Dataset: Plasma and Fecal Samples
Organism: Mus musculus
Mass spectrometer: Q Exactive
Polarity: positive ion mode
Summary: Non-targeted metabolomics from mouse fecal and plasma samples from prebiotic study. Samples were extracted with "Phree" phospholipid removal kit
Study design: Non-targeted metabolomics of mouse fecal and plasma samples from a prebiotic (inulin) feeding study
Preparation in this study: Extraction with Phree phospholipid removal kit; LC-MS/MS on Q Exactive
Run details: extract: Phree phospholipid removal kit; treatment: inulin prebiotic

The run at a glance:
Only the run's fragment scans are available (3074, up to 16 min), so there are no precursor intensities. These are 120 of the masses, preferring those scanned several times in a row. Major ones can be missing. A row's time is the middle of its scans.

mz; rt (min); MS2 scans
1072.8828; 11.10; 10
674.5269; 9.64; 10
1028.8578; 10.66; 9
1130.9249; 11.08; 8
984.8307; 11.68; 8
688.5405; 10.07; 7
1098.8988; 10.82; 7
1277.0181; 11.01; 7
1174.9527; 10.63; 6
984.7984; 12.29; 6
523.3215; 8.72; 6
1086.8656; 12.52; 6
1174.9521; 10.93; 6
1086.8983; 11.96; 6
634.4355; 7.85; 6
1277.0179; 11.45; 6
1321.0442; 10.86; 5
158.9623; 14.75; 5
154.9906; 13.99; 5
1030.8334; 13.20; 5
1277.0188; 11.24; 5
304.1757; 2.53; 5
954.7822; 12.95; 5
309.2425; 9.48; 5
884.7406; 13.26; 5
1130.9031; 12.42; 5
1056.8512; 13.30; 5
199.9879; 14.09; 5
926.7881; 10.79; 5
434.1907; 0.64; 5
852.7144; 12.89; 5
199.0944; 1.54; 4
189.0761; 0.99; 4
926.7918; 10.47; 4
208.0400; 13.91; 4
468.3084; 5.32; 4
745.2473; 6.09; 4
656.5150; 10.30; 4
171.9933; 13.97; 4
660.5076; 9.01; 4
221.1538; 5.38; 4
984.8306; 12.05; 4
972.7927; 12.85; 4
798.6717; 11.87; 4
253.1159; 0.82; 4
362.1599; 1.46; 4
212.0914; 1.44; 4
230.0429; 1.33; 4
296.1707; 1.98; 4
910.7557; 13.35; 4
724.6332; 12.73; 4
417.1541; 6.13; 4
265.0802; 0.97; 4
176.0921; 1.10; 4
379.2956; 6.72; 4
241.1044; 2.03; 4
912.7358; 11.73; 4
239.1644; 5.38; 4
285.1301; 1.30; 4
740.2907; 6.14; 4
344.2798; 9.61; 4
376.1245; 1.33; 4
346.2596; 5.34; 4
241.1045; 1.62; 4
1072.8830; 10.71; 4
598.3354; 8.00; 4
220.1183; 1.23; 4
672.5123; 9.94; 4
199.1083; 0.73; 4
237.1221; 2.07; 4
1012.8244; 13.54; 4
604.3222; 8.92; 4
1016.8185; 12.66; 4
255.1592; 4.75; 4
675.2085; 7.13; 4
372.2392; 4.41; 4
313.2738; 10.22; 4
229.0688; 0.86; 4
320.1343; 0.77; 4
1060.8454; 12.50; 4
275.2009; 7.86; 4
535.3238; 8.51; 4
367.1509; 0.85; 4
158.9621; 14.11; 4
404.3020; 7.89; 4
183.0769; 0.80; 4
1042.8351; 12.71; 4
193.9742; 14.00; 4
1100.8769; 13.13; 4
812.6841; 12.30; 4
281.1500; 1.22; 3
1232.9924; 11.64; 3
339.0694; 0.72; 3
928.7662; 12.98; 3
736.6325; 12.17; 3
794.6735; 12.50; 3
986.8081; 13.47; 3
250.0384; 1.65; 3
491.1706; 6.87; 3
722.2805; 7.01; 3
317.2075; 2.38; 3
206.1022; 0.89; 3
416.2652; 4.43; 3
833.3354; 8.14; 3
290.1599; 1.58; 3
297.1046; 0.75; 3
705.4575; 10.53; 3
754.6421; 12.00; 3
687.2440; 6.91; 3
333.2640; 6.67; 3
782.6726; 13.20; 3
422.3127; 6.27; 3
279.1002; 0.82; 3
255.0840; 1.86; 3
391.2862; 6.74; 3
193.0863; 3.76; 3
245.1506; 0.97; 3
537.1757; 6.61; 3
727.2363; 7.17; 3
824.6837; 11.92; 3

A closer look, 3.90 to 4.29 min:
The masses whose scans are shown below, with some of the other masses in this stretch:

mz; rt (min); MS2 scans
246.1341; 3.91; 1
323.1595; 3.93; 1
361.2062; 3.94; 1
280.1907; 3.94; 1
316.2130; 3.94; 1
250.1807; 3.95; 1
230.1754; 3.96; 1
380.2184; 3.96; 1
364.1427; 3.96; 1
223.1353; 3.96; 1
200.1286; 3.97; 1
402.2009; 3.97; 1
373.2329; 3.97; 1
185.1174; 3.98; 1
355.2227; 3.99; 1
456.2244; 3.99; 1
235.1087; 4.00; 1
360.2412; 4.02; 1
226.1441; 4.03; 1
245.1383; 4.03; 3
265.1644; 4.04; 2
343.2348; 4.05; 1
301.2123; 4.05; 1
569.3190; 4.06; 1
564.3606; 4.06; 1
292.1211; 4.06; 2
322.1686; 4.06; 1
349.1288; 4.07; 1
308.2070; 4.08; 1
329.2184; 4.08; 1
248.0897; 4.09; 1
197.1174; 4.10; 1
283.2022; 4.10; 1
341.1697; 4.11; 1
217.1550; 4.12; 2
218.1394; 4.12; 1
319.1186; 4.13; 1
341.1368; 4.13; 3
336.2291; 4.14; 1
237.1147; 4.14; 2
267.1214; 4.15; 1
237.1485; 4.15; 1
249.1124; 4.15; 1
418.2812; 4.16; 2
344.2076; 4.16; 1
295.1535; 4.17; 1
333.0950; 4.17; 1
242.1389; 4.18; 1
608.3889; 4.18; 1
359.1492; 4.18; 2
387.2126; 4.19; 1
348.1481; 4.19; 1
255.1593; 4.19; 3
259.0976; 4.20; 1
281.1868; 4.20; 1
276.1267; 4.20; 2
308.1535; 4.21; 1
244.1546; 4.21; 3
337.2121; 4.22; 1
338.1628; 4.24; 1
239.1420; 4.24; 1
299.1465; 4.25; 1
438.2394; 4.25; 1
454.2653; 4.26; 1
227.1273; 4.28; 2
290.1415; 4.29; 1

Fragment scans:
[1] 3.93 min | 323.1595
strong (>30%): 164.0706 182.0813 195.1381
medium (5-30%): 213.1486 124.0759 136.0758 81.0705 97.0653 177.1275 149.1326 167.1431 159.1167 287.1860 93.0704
Ion formula probably C16H23N2O5+. A better scan would help confirm this. Confidence 0.55.

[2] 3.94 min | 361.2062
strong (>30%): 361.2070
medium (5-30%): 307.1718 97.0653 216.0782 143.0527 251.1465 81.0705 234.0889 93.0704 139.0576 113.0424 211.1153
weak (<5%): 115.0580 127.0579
Low-mass fragments fit 97.0653 C6H9O+, 93.0704 C7H9+, 81.0705 C6H9+. No formula scored well. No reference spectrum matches.

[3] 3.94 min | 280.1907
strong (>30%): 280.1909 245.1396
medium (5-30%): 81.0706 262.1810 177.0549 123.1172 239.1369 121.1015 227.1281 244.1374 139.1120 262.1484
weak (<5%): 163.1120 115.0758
Mass differences fit H2O to 262.1810. Fragments: 262.1810 C16H24NO2+, 123.1172 C9H15+, 121.1015 C9H13+, 81.0706 C6H9+. Ion formula C16H26NO3+; adduct and structure open. Confidence 0.95.

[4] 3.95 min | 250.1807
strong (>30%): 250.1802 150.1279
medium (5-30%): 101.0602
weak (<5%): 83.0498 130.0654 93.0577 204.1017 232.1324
Fragment formulas: 150.1279 C10H16N+, 101.0602 C5H9O2+, 83.0498 C5H7O+. Ion formula C15H24NO2+; adduct and structure open. Confidence 1.00.

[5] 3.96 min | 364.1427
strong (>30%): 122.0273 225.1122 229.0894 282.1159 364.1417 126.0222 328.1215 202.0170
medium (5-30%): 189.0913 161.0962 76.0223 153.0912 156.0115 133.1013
Fragment formulas: 225.1122 C12H17O4+, 122.0273 C3H8NO2S+. C15H26NO7S+; most likely C15H25NO7S as [M+H]+. No structure assigned. Confidence 0.95. Class: Carboxylic acids and derivatives.

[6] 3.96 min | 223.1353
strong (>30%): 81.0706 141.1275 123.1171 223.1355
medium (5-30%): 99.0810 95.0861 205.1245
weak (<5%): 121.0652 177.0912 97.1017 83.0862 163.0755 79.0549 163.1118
Mass differences fit H2O to 205.1245. Low-mass fragments fit 99.0810 C6H11O+, 95.0861 C7H11+, 81.0706 C6H9+. No formula scored well. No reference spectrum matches.

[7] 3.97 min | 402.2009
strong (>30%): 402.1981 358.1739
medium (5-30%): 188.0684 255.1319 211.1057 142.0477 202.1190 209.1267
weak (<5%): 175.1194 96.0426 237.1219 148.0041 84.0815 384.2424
Low-mass fragments fit 84.0815 C5H10N+. No formula scored well. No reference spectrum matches.

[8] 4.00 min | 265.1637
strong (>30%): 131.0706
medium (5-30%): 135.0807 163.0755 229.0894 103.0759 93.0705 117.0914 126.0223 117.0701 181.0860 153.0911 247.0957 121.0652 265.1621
C12H25O6+; most likely C12H24O6 as [M+H]+. No structure assigned. A better scan would help confirm this. Confidence 0.80.

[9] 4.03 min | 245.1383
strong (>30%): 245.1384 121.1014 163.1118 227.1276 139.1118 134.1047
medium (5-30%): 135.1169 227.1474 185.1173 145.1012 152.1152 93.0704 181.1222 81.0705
Peaks explained: 227.1276 C12H19O4+, 163.1118 C11H15O+, 139.1118 C9H15O+, 121.1014 C9H13+. C12H21O5+; most likely C12H20O5 as [M+H]+. No structure assigned. Confidence 0.90.
Chance of each structure for C12H20O5 [M+H]+: Pandangolide 1a, CC1CCCCCC(O)C(=O)C(O)CC(=O)O1 (0.06) | 6-[5-(carboxymethyl)oxolan-2-yl]hexanoic acid, O=C(O)CCCCCC1CCC(CC(=O)O)O1 (0.05) | O=C(O)CCCCCCCC1OC(=O)CC1O (0.03) | other (0.86)

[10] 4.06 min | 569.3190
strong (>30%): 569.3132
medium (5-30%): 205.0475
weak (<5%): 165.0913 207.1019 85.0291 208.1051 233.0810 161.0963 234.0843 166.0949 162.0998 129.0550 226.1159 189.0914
Low-mass fragments fit 129.0550 C6H9O3+, 85.0291 C4H5O2+. No formula scored well. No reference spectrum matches.

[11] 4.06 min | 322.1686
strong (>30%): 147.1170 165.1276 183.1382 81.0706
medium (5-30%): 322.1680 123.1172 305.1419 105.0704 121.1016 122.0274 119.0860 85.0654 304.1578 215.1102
Assigned ions: 305.1419 C14H25O5S+, 183.1382 C11H19O2+, 165.1276 C11H17O+, 147.1170 C11H15+, 123.1172 C9H15+, 81.0706 C6H9+. C14H28NO5S+; most likely C14H27NO5S as [M+H]+. No structure assigned. Confidence 0.96. Class: Carboxylic acids and derivatives.

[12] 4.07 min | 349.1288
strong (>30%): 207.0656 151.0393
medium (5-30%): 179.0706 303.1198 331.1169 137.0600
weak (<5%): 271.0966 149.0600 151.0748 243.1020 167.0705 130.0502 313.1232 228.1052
Fragment formulas: 207.0656 C11H11O4+, 151.0393 C8H7O3+. C18H21O7+; most likely C18H20O7 as [M+H]+. No structure assigned. Confidence 0.95.
Chance of each structure for C18H20O7 [M+H]+: COc1cc(C(=O)C(CO)c2cc(OC)c(O)c(OC)c2)ccc1O (0.12) | other (0.88)

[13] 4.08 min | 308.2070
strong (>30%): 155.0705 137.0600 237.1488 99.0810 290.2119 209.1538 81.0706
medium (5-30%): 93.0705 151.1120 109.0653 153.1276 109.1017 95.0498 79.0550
Ion formula probably C14H30NO6+. Another ion of the same compound would help confirm this. Confidence 0.85.

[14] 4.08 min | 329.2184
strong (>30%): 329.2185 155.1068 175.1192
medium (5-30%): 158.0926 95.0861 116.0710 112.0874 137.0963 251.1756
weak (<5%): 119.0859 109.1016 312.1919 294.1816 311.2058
Peaks explained: 175.1192 C6H15N4O2+, 158.0926 C6H12N3O2+, 155.1068 C9H15O2+. C15H29N4O4+; most likely C15H28N4O4 as [M+H]+. No structure assigned. Confidence 0.96. Class: Carboxylic acids and derivatives.

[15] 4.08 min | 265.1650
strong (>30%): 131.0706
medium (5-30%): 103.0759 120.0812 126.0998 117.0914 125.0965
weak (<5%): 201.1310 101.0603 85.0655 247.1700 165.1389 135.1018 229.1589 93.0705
Fragments: 131.0706 C6H11O3+, 117.0914 C6H13O2+, 103.0759 C5H11O2+. C12H25O6+; most likely C12H24O6 as [M+H]+. No structure assigned. Confidence 0.91.
Chance of each structure for C12H24O6 [M+H]+: 2-[2-(2-hydroxypropoxy)propoxy]propyl 2-hydroxypropanoate, CC(O)COC(C)COC(C)COC(=O)C(C)O (0.08) | 18-Crown-6, C1COCCOCCOCCOCCOCCO1 (0.03) | other (0.89)

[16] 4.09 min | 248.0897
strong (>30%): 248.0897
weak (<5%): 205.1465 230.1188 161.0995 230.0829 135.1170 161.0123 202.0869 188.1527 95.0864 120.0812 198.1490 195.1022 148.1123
Low-mass fragments fit 148.1123 C10H14N+, 120.0812 C8H10N+, 95.0864 C7H11+. No formula scored well. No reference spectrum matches.

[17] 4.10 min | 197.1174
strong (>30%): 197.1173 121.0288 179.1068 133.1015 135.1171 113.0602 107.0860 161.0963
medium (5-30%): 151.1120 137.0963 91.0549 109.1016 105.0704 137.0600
Mass differences fit H2O to 179.1068, 2 H2O to 161.0963, CH2O2 to 151.1120, CH2O2 + H2O to 133.1015. Assigned ions: 179.1068 C11H15O2+, 135.1171 C10H15+, 133.1015 C10H13+. Likely Loliolide, CC1(C)CC(O)CC2(C)OC(=O)C=C12 (C11H16O3, [M+H]+). Confidence 0.80. Class: Benzofurans.
Chance of each structure for C11H16O3 [M+H]+: Loliolide, CC1(C)CC(O)CC2(C)OC(=O)C=C12 (0.80) | other (0.20)

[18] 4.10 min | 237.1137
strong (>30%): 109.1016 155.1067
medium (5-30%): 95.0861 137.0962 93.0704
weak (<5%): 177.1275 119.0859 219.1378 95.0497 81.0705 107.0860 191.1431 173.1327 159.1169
Ion formula probably C13H17O4+. The call may need more than this one scan. Confidence 0.50.

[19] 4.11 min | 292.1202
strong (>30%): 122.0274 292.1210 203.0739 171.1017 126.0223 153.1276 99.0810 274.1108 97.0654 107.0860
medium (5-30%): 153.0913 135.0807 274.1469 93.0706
C12H22NO5S+; most likely C12H21NO5S as [M+H]+. No structure assigned. Confidence 0.93. Class: Carboxylic acids and derivatives.

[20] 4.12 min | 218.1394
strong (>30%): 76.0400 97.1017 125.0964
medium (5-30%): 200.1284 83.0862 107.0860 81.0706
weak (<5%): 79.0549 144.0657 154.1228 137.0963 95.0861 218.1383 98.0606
Peaks explained: 97.1017 C7H13+, 76.0400 C2H6NO2+. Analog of 3-hydroxynonanoyl glycine (CCCCCCC(O)CC(=O)NCC(=O)O); mass difference -14.0157, -CH2. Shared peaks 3, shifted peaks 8. So [M+H]+ of C10H19NO4. Likely change: one CH2 fewer (demethylated form or lower homolog). The link is tentative.

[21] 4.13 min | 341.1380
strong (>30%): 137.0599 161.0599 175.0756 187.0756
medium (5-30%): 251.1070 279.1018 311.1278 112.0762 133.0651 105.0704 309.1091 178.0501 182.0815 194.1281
Ion formula C20H21O5+; adduct and structure open. Confidence 1.00.

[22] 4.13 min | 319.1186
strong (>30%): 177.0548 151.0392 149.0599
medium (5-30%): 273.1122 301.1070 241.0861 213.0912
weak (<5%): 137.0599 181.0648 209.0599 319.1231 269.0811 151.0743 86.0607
Fragment formulas: 301.1070 C17H17O5+, 273.1122 C16H17O4+, 241.0861 C15H13O3+, 177.0548 C10H9O3+, 151.0392 C8H7O3+, 149.0599 C9H9O2+. C17H19O6+; most likely C17H18O6 as [M+H]+. No structure assigned. Confidence 1.00.
Chance of each structure for C17H18O6 [M+H]+: COc1cc(C(=O)C(CO)c2ccc(O)c(OC)c2)ccc1O (0.41) | Erone, COc1cc(C(=O)C(CO)Oc2ccccc2OC)ccc1O (0.18) | COc1ccc(C(=O)C(O)Cc2ccc(O)c(OC)c2)c(O)c1 (0.07) | COc1ccc(O)c(C(=O)C(CO)c2ccc(OC)c(O)c2)c1 (0.04) | other (0.30)

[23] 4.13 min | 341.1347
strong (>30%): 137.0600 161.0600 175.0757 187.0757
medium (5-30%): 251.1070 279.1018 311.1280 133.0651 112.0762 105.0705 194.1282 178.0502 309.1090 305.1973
Mass differences fit CH4O to 309.1090. Candidate ion formulas, none certain: C15H21N2O7+ 0.57. Top candidate: [M+H]+ of C15H20N2O7. Assuming C15H21N2O7+: assigned ions: 175.0757 C11H11O2+, 161.0600 C10H9O2+, 137.0600 C8H9O2+. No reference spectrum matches.

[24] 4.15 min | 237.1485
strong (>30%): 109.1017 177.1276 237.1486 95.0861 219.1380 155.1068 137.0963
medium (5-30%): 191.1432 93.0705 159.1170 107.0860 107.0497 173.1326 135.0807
Fragments: 219.1380 C14H19O2+, 177.1276 C12H17O+, 155.1068 C9H15O2+, 137.0963 C9H13O+, 109.1017 C8H13+, 95.0861 C7H11+. Ion formula C14H21O3+; adduct and structure open. Confidence 1.00.

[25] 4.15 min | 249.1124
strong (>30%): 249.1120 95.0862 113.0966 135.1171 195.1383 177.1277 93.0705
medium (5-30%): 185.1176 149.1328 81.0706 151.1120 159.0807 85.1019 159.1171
Assigned product ions: 113.0966 C7H13O+, 95.0862 C7H11+. Ion formula C14H17O4+; adduct and structure open. Confidence 0.98.

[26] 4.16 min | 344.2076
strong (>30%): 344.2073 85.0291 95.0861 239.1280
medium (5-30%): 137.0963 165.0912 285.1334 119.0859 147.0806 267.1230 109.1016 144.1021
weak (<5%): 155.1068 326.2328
Fragments: 239.1280 C13H19O4+, 137.0963 C9H13O+, 95.0861 C7H11+, 85.0291 C4H5O2+. Lipid: CAR 10:2;O2 (C17H29NO6, [M+H]+).

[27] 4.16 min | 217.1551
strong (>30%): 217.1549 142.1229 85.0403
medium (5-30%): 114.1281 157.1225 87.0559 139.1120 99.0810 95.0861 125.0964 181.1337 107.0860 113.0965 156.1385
Ion formula probably C10H21N2O3+. Confidence 0.81.

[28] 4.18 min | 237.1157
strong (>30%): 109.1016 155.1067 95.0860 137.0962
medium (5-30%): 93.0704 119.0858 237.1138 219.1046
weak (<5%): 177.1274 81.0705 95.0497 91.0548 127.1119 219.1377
Assigned ions: 155.1067 C9H15O2+, 109.1016 C8H13+. C10H21O4S+; most likely C10H20O4S as [M+H]+. No structure assigned. Confidence 0.92. Class: Hydroxy acids and derivatives.
Chance of each structure for C10H20O4S [M+H]+: C[S+]([O-])CCCCCCC(O)CC(=O)O (in silico) (0.07) | C[S+]([O-])CCCCCC(O)CCC(=O)O (in silico) (0.04) | other (0.89)

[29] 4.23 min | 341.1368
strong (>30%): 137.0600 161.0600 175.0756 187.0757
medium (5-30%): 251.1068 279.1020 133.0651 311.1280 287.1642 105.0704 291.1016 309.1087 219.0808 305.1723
Fragments: 187.0757 C12H11O2+, 175.0756 C11H11O2+, 161.0600 C10H9O2+, 137.0600 C8H9O2+. Ion formula C20H21O5+; adduct and structure open. Confidence 1.00.

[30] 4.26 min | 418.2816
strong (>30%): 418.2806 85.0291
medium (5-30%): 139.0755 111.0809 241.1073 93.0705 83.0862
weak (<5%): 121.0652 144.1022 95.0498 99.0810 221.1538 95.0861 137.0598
Assigned product ions: 139.0755 C8H11O2+, 121.0652 C8H9O+, 111.0809 C7H11O+, 93.0705 C7H9+, 85.0291 C4H5O2+, 83.0862 C6H11+. Ion formula C21H40NO7+; adduct and structure open. Confidence 0.93. Class: Fatty Acyls.

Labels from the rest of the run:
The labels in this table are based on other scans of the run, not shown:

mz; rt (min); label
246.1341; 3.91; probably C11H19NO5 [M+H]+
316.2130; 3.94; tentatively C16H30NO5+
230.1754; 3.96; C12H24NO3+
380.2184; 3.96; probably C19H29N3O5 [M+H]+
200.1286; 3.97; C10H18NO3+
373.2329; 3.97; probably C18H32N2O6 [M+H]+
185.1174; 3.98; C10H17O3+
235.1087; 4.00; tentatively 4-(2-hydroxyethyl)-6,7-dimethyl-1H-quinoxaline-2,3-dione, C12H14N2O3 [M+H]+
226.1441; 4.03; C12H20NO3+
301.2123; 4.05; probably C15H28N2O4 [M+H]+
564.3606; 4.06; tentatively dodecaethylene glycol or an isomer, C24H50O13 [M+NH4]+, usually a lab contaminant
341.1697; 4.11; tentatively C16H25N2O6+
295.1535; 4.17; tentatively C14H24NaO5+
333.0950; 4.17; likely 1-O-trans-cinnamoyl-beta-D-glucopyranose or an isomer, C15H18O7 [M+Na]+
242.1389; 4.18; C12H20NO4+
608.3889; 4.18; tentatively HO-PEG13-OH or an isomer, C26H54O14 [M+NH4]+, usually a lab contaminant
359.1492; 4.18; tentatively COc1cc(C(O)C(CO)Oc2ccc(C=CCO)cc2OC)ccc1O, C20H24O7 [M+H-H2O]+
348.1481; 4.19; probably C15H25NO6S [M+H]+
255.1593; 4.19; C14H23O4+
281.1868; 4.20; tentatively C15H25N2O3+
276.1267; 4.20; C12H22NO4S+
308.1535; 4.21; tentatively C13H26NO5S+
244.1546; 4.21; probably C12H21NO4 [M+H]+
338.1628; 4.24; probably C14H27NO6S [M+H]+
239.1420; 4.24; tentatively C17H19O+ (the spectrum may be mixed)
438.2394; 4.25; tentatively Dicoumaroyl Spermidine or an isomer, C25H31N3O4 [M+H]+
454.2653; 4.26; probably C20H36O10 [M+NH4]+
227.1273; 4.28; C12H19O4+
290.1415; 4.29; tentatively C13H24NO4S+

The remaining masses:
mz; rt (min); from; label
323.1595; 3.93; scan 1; tentatively C16H23N2O5+
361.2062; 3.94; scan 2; unknown
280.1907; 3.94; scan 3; C16H26NO3+
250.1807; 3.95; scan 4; C15H24NO2+
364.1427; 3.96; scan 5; probably C15H25NO7S [M+H]+
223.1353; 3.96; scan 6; unknown
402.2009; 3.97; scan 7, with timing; probably [M+Na]+ of the molecule that gives 380.2184 (C19H29N3O5)
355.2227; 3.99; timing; probably [M+H-H2O]+ of the molecule that gives 373.2329 (C18H32N2O6)
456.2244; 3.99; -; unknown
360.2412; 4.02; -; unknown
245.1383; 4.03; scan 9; probably C12H20O5 [M+H]+
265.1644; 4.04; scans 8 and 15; probably C12H24O6 [M+H]+
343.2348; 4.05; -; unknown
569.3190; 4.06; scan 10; unknown
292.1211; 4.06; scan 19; probably C12H21NO5S [M+H]+
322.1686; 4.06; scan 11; probably C14H27NO5S [M+H]+
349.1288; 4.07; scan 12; probably C18H20O7 [M+H]+
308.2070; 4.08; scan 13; tentatively C14H30NO6+
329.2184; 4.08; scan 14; probably C15H28N4O4 [M+H]+
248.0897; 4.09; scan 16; unknown
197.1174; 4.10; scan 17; likely Loliolide, C11H16O3 [M+H]+
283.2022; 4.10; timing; probably [M+H-H2O]+ of the molecule that gives 301.2123 (C15H28N2O4)
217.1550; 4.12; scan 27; tentatively C10H21N2O3+
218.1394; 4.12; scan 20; probably C10H19NO4 [M+H]+
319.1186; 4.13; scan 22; probably C17H18O6 [M+H]+
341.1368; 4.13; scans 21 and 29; C20H21O5+
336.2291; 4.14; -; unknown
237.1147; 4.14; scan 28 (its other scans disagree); probably C10H20O4S [M+H]+
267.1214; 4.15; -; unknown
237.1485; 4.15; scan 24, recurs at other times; C14H21O3+ (perhaps background, or a peak's tail)
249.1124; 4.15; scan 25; C14H17O4+
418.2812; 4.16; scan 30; C21H40NO7+
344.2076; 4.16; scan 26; CAR 10:2;O2, C17H29NO6 [M+H]+
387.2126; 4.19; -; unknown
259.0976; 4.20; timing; probably [M+Na]+ of the molecule that gives 237.1147 (C10H20O4S)
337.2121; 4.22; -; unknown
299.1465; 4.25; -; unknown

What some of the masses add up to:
- At 3.96 min, 2 masses probably come from one molecule, C19H29N3O5: 380.2184 [M+H]+ and 402.2009 [M+Na]+.
- At 3.97 min, 2 masses probably come from one molecule, C18H32N2O6: 373.2329 [M+H]+ and 355.2227 [M+H-H2O]+.
- At 4.05 min, 2 masses probably come from one molecule, C15H28N2O4: 301.2123 [M+H]+ and 283.2022 [M+H-H2O]+.
- At 4.14 min, 2 masses probably come from one molecule, C10H20O4S: 237.1147 [M+H]+ and 259.0976 [M+Na]+.